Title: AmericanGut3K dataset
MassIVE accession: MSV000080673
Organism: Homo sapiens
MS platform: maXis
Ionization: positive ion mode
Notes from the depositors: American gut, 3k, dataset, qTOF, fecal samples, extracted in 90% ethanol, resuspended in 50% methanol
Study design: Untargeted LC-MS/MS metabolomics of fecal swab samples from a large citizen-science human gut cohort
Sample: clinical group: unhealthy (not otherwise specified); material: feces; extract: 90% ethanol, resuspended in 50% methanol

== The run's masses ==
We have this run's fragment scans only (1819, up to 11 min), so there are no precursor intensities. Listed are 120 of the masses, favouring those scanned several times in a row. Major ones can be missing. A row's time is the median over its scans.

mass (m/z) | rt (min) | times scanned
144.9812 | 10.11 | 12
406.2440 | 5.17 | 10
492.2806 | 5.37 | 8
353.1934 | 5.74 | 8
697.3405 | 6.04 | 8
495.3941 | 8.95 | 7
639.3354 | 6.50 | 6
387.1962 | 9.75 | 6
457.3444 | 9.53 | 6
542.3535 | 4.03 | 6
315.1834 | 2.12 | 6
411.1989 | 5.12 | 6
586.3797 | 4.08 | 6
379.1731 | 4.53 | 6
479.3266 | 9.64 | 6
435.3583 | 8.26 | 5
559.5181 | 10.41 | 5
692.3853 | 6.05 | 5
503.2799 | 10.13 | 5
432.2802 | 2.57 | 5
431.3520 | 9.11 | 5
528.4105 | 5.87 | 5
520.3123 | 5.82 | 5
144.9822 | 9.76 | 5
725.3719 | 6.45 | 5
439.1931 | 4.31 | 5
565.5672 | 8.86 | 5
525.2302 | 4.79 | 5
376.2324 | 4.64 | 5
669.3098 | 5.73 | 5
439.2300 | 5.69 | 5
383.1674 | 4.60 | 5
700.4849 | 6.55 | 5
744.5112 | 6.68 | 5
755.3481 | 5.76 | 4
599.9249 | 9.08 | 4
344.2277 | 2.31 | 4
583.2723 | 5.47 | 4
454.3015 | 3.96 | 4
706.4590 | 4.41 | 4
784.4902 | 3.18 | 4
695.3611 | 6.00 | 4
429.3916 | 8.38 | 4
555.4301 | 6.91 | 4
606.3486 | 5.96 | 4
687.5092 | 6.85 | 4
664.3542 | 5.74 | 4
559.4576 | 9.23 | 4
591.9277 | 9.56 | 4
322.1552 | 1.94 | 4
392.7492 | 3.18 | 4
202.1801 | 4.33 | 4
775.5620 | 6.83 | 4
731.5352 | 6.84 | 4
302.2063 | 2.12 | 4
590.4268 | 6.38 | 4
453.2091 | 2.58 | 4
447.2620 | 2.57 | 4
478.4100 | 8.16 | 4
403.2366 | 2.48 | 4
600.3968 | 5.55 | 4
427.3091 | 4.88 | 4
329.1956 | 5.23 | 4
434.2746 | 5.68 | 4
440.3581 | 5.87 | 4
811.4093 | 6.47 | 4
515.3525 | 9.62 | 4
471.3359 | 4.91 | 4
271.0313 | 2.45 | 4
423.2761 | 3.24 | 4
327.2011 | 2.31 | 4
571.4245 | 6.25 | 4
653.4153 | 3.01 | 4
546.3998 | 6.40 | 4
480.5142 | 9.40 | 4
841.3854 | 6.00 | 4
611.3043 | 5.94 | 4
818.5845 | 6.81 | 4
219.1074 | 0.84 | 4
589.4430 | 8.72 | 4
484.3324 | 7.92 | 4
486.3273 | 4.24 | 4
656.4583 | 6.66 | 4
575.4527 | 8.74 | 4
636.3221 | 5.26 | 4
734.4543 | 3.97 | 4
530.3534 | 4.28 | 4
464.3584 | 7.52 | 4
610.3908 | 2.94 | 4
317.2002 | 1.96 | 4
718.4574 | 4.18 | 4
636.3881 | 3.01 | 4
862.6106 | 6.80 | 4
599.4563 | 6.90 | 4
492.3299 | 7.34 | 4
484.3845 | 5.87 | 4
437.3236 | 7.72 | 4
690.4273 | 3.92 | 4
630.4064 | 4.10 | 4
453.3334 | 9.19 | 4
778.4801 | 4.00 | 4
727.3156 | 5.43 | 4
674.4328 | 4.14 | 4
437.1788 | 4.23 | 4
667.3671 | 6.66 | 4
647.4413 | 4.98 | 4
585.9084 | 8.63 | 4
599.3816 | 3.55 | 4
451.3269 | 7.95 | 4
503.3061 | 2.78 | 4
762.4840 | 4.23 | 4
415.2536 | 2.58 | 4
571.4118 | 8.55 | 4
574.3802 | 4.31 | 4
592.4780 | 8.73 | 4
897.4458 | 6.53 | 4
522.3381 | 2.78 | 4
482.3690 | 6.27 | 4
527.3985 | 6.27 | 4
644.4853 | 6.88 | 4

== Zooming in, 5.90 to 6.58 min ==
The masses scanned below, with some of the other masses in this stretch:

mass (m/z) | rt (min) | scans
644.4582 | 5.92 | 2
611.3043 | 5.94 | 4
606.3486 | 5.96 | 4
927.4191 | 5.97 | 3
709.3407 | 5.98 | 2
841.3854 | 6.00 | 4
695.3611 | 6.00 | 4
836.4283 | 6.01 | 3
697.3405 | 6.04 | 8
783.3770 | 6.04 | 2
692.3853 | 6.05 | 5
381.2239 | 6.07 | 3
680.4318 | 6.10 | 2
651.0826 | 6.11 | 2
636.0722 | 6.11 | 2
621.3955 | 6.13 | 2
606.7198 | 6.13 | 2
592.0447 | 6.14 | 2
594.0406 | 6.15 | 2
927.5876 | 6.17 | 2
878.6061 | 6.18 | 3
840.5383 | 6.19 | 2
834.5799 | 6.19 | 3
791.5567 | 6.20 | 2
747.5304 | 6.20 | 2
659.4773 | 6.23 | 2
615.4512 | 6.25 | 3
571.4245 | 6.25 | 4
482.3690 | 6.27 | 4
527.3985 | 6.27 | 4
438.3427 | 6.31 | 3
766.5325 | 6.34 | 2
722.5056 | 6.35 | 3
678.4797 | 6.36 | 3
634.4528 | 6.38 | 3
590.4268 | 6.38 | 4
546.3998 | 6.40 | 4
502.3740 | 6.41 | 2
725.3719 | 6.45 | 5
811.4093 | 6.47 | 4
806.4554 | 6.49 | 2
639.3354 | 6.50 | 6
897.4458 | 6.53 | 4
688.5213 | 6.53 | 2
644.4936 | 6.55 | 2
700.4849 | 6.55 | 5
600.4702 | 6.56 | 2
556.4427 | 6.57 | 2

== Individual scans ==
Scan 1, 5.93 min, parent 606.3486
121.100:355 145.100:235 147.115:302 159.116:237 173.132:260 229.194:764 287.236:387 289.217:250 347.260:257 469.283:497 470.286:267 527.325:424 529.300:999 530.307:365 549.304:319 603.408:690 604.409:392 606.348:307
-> Best ion formula, uncertain: C29H52NO12+. A better scan would help confirm this. Estimated probability 0.78.
Annotated peaks:
- 145.100: C11H13+
- 159.116: C12H15+
- 173.132: C13H17+
- 229.194: C17H25+
- 287.236: C20H31O+
- 289.217: C19H29O2+
- 469.283: C28H39NO5+•
- 529.300: C27H45O10+ (loss of C2H7NO2)
- 606.348: C29H52NO12+ (precursor)

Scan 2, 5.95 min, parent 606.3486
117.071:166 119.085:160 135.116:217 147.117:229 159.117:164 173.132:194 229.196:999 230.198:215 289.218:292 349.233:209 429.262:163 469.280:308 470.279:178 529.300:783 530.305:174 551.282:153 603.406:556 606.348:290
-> Best ion formula, uncertain: C29H52NO12+. A better scan would help confirm this. Estimated probability 0.81.
Annotated peaks:
- 117.071: C9H9+
- 119.085: C9H11+
- 135.116: C10H15+
- 147.117: C11H15+
- 159.117: C12H15+
- 173.132: C13H17+
- 229.196: C17H25+
- 429.262: C26H37O5+
- 469.280: C25H41O8+
- 529.300: C27H45O10+ (loss of C2H7NO2)
- 606.348: C29H52NO12+ (precursor)

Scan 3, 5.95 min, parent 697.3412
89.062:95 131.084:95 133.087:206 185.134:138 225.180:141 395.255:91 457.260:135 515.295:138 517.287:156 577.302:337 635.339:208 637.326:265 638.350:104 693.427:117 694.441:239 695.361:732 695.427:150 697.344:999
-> Best ion formula, uncertain: C33H54NaO14+. A better scan would help confirm this.

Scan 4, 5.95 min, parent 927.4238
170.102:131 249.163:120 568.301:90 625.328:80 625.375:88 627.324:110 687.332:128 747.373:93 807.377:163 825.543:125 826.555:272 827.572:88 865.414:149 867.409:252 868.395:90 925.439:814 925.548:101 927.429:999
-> Small ions: 170.102 C6H12N5O+. Formula: undetermined. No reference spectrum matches.

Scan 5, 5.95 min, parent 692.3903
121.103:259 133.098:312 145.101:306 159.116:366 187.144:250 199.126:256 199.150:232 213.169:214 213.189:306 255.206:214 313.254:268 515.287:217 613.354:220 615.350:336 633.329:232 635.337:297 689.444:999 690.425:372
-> Small ions: 159.116 C12H15+, 145.101 C11H13+. Formula: undetermined. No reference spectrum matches.

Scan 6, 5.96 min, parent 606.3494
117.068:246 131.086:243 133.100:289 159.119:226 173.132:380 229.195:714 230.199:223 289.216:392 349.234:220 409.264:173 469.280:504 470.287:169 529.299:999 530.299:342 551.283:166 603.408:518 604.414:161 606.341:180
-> Best ion formula, uncertain: C29H52NO12+. A better scan would help confirm this. Estimated probability 0.80.
Annotated peaks:
- 131.086: C10H11+
- 173.132: C13H17+
- 229.195: C17H25+
- 289.216: C19H29O2+
- 469.280: C25H41O8+
- 529.299: C27H45O10+ (loss of C2H7NO2)
- 606.341: C29H52NO12+ (precursor)

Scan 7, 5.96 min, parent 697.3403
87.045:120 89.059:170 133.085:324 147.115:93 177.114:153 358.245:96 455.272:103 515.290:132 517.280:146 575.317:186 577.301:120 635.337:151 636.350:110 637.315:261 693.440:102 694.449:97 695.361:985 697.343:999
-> Best ion formula, uncertain: C33H54NaO14+. A better scan would help confirm this.

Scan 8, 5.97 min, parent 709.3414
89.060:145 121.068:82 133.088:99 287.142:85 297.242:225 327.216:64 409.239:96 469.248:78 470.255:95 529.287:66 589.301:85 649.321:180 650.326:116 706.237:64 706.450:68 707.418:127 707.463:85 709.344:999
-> Best ion formula, uncertain: C34H54NaO14+. A better scan would help confirm this.

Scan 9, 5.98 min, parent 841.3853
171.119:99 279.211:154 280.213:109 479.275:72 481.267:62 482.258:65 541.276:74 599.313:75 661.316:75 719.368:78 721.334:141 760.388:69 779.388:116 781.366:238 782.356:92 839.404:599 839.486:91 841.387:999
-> Best ion formula, uncertain: C41H54N8NaO10+. A better scan would help confirm this. Estimated probability 0.79.
Annotated peaks:
- 279.211: C21H27+
- 280.213: C14H26N5O+
- 779.388: C40H52N8NaO7+ (loss of CH2O3)
- 782.356: C40H51N6NaO9+•
- 841.387: C41H54N8NaO10+ (precursor)

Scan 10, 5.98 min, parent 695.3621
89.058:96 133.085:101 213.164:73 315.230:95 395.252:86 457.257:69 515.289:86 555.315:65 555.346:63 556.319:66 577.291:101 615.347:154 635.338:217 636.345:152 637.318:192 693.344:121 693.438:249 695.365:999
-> Best ion formula, uncertain: C36H55O13+. A better scan would help confirm this.

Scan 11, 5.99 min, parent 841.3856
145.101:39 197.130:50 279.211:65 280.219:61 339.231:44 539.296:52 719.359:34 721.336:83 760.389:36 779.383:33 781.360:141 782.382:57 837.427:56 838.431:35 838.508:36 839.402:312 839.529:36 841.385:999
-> Best ion formula, uncertain: C41H54N8NaO10+. A better scan would help confirm this. Estimated probability 0.79.
Annotated peaks:
- 145.101: C11H13+
- 279.211: C21H27+
- 280.219: C21H28+•
- 339.231: C23H31O2+
- 779.383: C40H52N8NaO7+ (loss of CH2O3)
- 781.360: C39H50N8NaO8+ (loss of C2H4O2)
- 782.382: C40H53N7NaO8+ (loss of CHNO2)
- 841.385: C41H54N8NaO10+ (precursor)

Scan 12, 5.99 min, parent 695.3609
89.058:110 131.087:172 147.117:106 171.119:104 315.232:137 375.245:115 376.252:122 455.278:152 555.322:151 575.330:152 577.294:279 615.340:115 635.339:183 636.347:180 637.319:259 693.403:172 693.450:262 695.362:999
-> Best ion formula, uncertain: C36H55O13+. A better scan would help confirm this.

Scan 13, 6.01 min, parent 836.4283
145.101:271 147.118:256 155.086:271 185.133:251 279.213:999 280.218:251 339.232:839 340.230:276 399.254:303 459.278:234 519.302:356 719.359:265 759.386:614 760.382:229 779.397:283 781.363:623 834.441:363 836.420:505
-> Best ion formula, uncertain: C39H66NO18+. Another ion of the same compound would help confirm this. Estimated probability 0.61.
Annotated peaks:
- 145.101: C11H13+
- 155.086: C12H11+
- 185.133: C14H17+
- 339.232: C23H31O2+
- 399.254: C25H35O4+
- 459.278: C20H43O11+
- 519.302: C22H47O13+
- 719.359: C38H55O13+
- 759.386: C33H61NO18+•
- 760.382: C37H60O16+•
- 836.420: C39H66NO18+ (precursor)

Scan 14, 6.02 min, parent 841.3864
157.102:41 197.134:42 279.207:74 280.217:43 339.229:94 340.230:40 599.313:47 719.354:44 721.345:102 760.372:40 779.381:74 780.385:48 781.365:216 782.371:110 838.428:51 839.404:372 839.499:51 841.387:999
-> Best ion formula, uncertain: C41H54N8NaO10+. A better scan would help confirm this. Estimated probability 0.79.
Annotated peaks:
- 157.102: C12H13+
- 779.381: C40H52N8NaO7+ (loss of CH2O3)
- 841.387: C41H54N8NaO10+ (precursor)

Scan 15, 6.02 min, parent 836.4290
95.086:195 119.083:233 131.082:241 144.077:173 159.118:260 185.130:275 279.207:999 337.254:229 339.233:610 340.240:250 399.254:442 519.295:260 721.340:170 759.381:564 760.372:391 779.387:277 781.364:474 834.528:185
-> Best ion formula, uncertain: C39H66NO18+. Another ion of the same compound would help confirm this. Estimated probability 0.57.
Annotated peaks:
- 95.086: C7H11+
- 337.254: C24H33O+
- 339.233: C23H31O2+
- 340.240: C23H32O2+•
- 399.254: C25H35O4+
- 519.295: C29H43O8+
- 721.340: C37H53O14+
- 759.381: C37H59O16+ (loss of C2H7NO2)
- 760.372: C36H58NO16+ (loss of C3H8O2)
- 779.387: C36H61NO17+•

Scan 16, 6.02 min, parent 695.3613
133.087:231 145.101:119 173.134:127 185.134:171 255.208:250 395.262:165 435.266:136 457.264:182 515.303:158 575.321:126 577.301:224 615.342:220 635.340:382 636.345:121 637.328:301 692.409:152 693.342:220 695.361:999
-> Best ion formula, uncertain: C36H55O13+. A better scan would help confirm this.

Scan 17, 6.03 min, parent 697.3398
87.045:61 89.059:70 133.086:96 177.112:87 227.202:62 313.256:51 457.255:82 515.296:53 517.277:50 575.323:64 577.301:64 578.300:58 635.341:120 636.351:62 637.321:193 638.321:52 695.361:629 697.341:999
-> Best ion formula, uncertain: C33H54NaO14+. A better scan would help confirm this. Estimated probability 0.81.
Annotated peaks:
- 87.045: C4H7O2+
- 89.059: C4H9O2+
- 457.255: C25H38NaO6+
- 517.277: C27H42NaO8+
- 577.301: C31H45O10+
- 635.341: C32H52NaO11+ (loss of CH2O3)
- 697.341: C33H54NaO14+ (precursor)

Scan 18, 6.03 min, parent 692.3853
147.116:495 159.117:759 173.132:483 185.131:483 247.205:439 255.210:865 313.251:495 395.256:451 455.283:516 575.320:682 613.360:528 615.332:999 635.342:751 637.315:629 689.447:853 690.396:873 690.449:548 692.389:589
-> Best ion formula, uncertain: C33H58NO14+. A better scan would help confirm this. Estimated probability 0.78.
Annotated peaks:
- 147.116: C11H15+
- 159.117: C12H15+
- 173.132: C13H17+
- 185.131: C14H17+
- 247.205: C17H27O+
- 255.210: C19H27+
- 313.251: C22H33O+
- 455.283: C21H43O10+
- 575.320: C32H47O9+
- 613.360: C32H53O11+ (loss of CH5NO3)
- 615.332: C31H51O12+ (loss of C2H7NO2)
- 692.389: C33H58NO14+ (precursor)

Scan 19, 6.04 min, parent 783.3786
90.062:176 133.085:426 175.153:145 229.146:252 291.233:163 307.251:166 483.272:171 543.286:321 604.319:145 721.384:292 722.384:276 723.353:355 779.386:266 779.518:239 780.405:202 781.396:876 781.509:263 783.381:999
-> Neutral losses: C2H4O2 to 723.353. Formula: undetermined. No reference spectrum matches.

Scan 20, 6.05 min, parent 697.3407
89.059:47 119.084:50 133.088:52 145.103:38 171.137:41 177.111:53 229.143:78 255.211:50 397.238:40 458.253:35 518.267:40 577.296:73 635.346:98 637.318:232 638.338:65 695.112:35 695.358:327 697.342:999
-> Best ion formula, uncertain: C33H54NaO14+. A better scan would help confirm this.

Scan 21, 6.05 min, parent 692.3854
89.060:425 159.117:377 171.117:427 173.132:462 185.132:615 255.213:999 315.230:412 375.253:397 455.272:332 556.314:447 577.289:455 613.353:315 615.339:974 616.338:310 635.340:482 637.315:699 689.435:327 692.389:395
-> Best ion formula, uncertain: C33H58NO14+. A better scan would help confirm this. Estimated probability 0.78.
Annotated peaks:
- 89.060: C4H9O2+
- 159.117: C12H15+
- 171.117: C13H15+
- 173.132: C13H17+
- 185.132: C14H17+
- 315.230: C21H31O2+
- 375.253: C23H35O4+
- 577.289: C30H43NO10+•
- 613.353: C32H53O11+ (loss of CH5NO3)
- 615.339: C31H51O12+ (loss of C2H7NO2)
- 692.389: C33H58NO14+ (precursor)

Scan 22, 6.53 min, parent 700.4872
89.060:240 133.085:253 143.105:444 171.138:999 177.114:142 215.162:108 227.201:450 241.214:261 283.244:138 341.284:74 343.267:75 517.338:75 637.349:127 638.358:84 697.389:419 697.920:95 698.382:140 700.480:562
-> [M+NH4]+ of C34H66O13; a weak lead is CCCCCCCCCCCC(=O)OCCOCCOCCOCCOCCOCCOCCOCCOCCOCCOC(C)=O or something close to it. A better scan would help confirm this. Estimated probability 0.54.
Annotated peaks:
- 89.060: C4H9O2+
- 171.138: C10H19O2+
- 227.201: C14H27O2+
- 241.214: C15H29O2+
- 341.284: C24H37O+
- 700.480: C34H70NO13+ (precursor)

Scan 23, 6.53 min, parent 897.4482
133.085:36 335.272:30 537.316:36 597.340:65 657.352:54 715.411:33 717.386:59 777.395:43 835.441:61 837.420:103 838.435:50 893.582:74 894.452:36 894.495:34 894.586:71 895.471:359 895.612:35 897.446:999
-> Best ion formula, uncertain: C43H70NaO18+. A better scan would help confirm this.

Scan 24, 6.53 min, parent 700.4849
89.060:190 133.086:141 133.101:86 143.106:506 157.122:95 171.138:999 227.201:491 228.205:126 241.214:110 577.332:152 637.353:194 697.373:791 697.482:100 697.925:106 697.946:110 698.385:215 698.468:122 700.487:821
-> Best ion formula, uncertain: C34H70NO13+. Estimated probability 0.67.
Annotated peaks:
- 89.060: C4H9O2+
- 143.106: C8H15O2+
- 157.122: C9H17O2+
- 171.138: C10H19O2+
- 227.201: C14H27O2+
- 700.487: C34H70NO13+ (precursor)
Candidates for C34H66O13 [M+NH4]+, with the chance of each:
- CCCCCCCC(=O)OCCOCCOCCOCCOCCOCCOCCOCCOCCOCCOC(=O)CCCCC (19%)
- CCCCCC(=O)OCCOCCOCCOCCOCCOCCOCCOCCOCCOCCOC(=O)C(CC)CCCC (13%)
- not listed (68%)

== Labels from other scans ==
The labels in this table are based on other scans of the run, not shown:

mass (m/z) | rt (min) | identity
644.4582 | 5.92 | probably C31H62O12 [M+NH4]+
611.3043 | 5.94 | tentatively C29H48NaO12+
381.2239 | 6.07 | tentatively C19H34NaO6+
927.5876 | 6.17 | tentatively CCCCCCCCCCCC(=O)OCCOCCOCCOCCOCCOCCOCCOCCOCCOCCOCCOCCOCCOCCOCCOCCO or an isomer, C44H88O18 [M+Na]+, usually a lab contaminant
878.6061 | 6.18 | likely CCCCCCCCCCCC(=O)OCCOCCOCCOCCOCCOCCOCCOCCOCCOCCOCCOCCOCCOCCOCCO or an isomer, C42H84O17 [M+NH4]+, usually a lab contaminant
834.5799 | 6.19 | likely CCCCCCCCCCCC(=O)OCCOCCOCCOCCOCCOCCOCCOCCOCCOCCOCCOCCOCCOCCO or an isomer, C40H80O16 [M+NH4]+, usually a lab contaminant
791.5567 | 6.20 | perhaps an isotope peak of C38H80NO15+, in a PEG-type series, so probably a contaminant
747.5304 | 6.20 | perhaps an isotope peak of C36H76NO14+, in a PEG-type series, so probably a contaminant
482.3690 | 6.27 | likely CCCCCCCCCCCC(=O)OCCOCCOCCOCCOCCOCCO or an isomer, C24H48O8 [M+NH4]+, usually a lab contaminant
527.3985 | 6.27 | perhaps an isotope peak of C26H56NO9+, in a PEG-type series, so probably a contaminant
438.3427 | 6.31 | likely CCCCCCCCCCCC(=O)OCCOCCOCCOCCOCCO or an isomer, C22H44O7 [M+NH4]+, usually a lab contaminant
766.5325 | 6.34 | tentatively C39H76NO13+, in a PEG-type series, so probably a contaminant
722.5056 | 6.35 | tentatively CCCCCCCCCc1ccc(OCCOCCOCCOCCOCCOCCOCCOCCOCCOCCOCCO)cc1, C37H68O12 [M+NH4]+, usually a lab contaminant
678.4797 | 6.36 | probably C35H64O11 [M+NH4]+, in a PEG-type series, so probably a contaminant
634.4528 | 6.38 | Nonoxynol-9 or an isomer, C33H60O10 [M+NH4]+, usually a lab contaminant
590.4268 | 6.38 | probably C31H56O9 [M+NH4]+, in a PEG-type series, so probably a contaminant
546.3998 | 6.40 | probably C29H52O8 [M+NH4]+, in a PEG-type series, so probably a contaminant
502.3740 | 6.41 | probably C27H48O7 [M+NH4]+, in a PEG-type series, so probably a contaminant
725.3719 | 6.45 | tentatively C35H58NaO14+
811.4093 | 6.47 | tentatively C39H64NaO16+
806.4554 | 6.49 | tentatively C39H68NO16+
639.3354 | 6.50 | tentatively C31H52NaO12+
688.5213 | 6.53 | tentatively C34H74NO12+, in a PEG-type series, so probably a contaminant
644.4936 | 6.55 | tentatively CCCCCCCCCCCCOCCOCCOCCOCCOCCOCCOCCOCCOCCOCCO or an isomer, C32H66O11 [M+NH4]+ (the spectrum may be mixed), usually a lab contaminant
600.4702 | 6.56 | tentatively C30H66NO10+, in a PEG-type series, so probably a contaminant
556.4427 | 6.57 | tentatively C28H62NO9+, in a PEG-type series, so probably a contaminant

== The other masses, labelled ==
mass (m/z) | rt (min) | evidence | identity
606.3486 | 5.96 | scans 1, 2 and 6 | tentatively C29H52NO12+
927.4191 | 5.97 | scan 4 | unassigned
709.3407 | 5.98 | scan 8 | tentatively C34H54NaO14+
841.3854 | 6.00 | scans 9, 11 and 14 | tentatively C41H54N8NaO10+
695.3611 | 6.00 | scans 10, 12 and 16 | tentatively C36H55O13+
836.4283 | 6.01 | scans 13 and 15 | tentatively C39H66NO18+
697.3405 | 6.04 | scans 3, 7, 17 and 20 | tentatively C33H54NaO14+
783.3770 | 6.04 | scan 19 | unassigned
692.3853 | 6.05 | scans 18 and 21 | tentatively C33H58NO14+
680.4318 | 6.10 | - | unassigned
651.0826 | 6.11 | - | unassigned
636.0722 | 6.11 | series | probably an ethoxylated polymer, one of a series with steps of C2H4O
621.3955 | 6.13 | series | probably an ethoxylated polymer, one of a series with steps of C2H4O
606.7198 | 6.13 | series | probably an ethoxylated polymer, one of a series with steps of C2H4O
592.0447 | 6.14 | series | probably an ethoxylated polymer, one of a series with steps of C2H4O
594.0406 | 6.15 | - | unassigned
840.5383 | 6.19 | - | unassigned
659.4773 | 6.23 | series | probably an ethoxylated polymer, one of a series with steps of C2H4O
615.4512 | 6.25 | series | probably an ethoxylated polymer, one of a series with steps of C2H4O
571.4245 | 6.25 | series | probably an ethoxylated polymer, one of a series with steps of C2H4O
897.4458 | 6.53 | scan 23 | tentatively C43H70NaO18+
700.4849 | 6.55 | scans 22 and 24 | tentatively CCCCCCCCCCCC(=O)OCCOCCOCCOCCOCCOCCOCCOCCOCCOCCOC(C)=O or an isomer, C34H66O13 [M+NH4]+, usually a lab contaminant